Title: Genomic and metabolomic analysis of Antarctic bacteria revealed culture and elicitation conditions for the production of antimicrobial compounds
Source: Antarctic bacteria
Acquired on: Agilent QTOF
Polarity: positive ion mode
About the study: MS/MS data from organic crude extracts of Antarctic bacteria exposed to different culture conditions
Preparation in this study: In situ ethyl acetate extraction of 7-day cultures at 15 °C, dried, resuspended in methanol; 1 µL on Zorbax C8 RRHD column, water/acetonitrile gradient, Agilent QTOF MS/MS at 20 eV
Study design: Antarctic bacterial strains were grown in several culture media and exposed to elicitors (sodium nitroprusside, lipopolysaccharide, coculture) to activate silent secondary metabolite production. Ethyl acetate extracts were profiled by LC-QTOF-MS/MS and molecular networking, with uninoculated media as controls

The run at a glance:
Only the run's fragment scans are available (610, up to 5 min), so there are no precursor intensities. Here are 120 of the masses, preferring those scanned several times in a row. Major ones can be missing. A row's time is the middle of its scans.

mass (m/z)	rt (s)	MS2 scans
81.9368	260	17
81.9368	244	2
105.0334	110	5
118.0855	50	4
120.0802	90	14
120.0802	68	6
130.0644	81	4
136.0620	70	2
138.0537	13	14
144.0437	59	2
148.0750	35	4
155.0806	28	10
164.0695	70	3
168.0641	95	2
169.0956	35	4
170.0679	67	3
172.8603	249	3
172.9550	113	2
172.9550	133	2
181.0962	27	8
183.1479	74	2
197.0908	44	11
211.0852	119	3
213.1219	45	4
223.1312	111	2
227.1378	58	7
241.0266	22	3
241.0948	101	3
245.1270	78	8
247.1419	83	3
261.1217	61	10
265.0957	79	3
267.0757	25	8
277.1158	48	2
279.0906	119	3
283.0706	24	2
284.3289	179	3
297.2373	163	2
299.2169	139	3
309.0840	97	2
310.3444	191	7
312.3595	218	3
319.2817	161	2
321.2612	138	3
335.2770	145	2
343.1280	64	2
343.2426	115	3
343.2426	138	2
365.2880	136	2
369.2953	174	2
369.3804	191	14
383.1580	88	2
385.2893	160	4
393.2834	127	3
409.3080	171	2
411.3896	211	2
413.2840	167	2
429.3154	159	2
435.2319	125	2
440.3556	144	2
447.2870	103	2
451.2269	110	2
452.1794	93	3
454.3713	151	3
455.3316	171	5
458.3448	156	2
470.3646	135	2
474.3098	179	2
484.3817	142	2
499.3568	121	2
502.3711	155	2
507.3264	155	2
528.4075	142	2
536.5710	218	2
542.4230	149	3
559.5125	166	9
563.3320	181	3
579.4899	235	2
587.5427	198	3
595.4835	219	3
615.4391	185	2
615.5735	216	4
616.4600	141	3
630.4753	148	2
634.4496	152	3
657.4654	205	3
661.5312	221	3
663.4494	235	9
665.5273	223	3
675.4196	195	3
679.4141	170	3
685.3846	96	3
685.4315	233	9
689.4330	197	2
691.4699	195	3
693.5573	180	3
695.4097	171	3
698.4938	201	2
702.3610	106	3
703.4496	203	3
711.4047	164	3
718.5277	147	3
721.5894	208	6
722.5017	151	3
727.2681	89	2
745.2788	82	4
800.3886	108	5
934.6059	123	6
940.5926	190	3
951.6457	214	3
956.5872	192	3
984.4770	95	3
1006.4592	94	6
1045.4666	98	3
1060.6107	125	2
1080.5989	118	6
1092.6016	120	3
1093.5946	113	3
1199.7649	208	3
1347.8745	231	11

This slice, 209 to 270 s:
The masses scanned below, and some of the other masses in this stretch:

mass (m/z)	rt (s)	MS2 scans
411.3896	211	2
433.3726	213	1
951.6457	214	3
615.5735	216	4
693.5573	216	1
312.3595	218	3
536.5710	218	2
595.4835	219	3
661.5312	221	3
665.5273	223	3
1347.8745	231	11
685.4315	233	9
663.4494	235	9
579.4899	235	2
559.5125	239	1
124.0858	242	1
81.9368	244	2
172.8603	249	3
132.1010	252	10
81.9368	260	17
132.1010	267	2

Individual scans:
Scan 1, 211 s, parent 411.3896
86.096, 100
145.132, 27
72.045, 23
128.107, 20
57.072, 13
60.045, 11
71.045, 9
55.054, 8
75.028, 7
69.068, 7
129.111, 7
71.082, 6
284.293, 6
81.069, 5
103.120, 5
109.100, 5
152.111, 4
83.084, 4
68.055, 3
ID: Tentative formulas, best first: C25H51N2O2+, score 0.19. Low-mass fragments fit 86.096 C5H12N+, 72.045 C3H6NO+, 60.045 C2H6NO+, 55.054 C4H7+.

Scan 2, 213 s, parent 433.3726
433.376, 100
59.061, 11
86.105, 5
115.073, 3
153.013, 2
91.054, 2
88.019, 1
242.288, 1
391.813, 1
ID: Ion C25H50N2NaO2+, likely [M+Na]+ of C25H50N2O2; structure open. This ion alone may not settle the call.
Assigned peaks:
- 59.061 = C2H7N2+
- 91.054 = C7H7+
- 115.073 = C6H11O2+
- 433.376 = C25H50N2NaO2+ (precursor)

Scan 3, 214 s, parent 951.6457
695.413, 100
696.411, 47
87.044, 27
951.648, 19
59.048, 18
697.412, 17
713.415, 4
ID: Low-mass fragments fit 87.044 C4H7O2+, 59.048 C3H7O+.

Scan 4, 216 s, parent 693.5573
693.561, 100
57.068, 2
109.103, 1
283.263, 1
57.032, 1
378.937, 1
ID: Ion formula probably C40H78NaO7+. A better scan would help confirm this.

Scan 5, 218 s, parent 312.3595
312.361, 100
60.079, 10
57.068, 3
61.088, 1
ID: Ion formula C21H46N+; adduct and structure open.

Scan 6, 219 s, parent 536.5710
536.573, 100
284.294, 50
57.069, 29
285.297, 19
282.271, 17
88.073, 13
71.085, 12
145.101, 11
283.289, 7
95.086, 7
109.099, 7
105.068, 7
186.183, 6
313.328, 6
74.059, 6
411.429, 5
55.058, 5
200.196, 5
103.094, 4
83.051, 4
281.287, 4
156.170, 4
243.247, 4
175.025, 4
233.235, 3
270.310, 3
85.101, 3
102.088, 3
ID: Ion C36H74NO+, likely [M+H]+ of C36H73NO; structure open. Likely class: Fatty Acyls. A better scan would help confirm this.
Assigned peaks:
- 57.069 = C4H9+
- 71.085 = C5H11+
- 74.059 = C3H8NO+
- 85.101 = C6H13+
- 95.086 = C7H11+
- 186.183 = C11H24NO+
- 284.294 = C18H38NO+
- 536.573 = C36H74NO+ (precursor)

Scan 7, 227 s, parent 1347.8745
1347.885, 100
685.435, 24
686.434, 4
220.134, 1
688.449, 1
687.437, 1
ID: Ion formula C84H126NaO8P2+; adduct and structure open. This ion alone may not settle the call.

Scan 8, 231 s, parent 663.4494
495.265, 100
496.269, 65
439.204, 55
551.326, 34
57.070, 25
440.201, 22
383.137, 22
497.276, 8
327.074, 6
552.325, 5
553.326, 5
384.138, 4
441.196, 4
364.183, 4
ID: Tentative: Tris(2,4-di-tert-butylphenyl)phosphate (C42H63O4P, [M+H]+), CC(C)(C)c1ccc(OP(=O)(Oc2ccc(C(C)(C)C)cc2C(C)(C)C)Oc2ccc(C(C)(C)C)cc2C(C)(C)C)c(C(C)(C)C)c1, or a close isomer. (Organic phosphoric acids and derivatives).
Assigned peaks:
- 327.074 = C18H16O4P+
- 383.137 = C22H24O4P+
- 439.204 = C26H32O4P+
- 495.265 = C30H40O4P+
- 497.276 = C30H42O4P+
- 551.326 = C34H48O4P+

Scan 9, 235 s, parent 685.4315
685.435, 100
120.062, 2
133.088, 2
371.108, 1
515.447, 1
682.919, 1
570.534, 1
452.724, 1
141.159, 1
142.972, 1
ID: Elutes with scan 8, and together they fit one molecule, C42H63O4P, as [M+H]+ there and [M+Na]+ here. So this ion is probably C42H63NaO4P+.

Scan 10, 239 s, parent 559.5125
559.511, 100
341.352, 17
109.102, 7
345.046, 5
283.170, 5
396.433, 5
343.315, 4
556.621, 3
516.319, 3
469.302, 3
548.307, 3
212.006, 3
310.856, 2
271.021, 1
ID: Ion formula C34H68N2NaO2+; adduct and structure open. This ion alone may not settle the call.

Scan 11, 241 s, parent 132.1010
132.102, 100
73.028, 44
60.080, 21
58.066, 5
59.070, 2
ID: Ion C6H14NO2+, likely [M+H]+ of C6H13NO2; structure open.
Assigned peaks:
- 58.066 = C3H8N+ (C3H6O2 lost)
- 60.080 = C3H10N+ (C3H4O2 lost)
- 73.028 = C3H5O2+ (C3H9N lost)
- 132.102 = C6H14NO2+ (precursor)

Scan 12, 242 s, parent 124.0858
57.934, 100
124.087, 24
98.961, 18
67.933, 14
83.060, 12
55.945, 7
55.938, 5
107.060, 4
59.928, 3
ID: Ion formula probably C6H10N3+. Much of the strong signal is not assigned to this ion.

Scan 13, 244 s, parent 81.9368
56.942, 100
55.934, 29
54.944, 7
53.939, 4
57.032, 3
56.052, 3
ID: Reads as inorganic or metal-containing ion.

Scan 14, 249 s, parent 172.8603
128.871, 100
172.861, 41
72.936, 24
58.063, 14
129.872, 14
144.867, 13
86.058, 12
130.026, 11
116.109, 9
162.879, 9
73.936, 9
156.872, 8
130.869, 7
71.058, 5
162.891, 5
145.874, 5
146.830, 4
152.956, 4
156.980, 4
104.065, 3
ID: Reads as inorganic or metal-containing ion. A better scan would help confirm this.

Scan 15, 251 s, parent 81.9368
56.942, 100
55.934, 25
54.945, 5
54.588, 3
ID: Reads as inorganic or metal-containing ion.

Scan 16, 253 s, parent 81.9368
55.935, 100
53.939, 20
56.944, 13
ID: Reads as inorganic or metal-containing ion.

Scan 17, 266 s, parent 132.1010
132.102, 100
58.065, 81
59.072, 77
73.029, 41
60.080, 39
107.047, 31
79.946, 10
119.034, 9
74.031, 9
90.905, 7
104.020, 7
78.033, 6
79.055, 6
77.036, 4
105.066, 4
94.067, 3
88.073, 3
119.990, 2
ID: Tentatively Beta-alanine betaine, C[N+](C)(C)CCC(=O)[O-] or a related isomer (C6H13NO2, [M+H]+).
Assigned peaks:
- 58.065 = C3H8N+ (C3H6O2 lost)
- 60.080 = C3H10N+ (C3H4O2 lost)
- 73.029 = C3H5O2+ (C3H9N lost)
- 79.055 = C6H7+ (2 H2O + NH3 lost)
- 132.102 = C6H14NO2+ (precursor)
Chance of each structure for C6H13NO2 [M+H]+:
- 44% Beta-alanine betaine, C[N+](C)(C)CCC(=O)[O-]
- 56% other

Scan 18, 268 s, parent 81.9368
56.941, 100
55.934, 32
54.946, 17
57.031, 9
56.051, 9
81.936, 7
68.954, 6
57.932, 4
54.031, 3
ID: Reads as inorganic or metal-containing ion.

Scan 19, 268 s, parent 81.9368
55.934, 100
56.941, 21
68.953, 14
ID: Reads as inorganic or metal-containing ion.

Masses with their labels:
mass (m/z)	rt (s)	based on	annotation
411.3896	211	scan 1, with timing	probably [M+H]+ of the molecule that gives 433.3726 (C25H50N2O2)
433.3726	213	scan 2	probably C25H50N2O2 [M+Na]+
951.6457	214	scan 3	not assigned
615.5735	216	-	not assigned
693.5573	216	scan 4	tentatively C40H78NaO7+
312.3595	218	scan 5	probably C21H46N+
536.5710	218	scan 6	probably C36H73NO [M+H]+
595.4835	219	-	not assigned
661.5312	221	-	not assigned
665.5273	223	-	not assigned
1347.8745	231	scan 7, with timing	probably [2M+Na]+ of the molecule that gives 663.4494 (tentatively Tris(2,4-di-tert-butylphenyl)phosphate or an isomer), usually a lab contaminant
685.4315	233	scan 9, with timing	probably [M+Na]+ of the molecule that gives 663.4494 (tentatively Tris(2,4-di-tert-butylphenyl)phosphate or an isomer), usually a lab contaminant
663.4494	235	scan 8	tentatively Tris(2,4-di-tert-butylphenyl)phosphate or an isomer, C42H63O4P [M+H]+, usually a lab contaminant
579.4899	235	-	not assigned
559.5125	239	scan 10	probably C34H68N2NaO2+
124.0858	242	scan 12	tentatively C6H10N3+ (the spectrum may be mixed)
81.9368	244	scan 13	probably an inorganic or metal-containing ion
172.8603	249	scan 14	probably an inorganic or metal-containing ion
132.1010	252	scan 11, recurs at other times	probably C6H13NO2 [M+H]+ (perhaps background, or a peak's tail)
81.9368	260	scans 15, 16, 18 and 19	probably an inorganic or metal-containing ion
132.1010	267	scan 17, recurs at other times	tentatively Beta-alanine betaine or an isomer, C6H13NO2 [M+H]+ (perhaps background, or a peak's tail)

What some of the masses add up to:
- At 213 s, 2 masses probably come from one molecule, C25H50N2O2: 433.3726 [M+Na]+ and 411.3896 [M+H]+.
- At 235 s, 3 masses probably come from one molecule, tentatively Tris(2,4-di-tert-butylphenyl)phosphate or an isomer (C42H63O4P), usually a lab contaminant: 663.4494 [M+H]+, 685.4315 [M+Na]+ and 1347.8745 [2M+Na]+.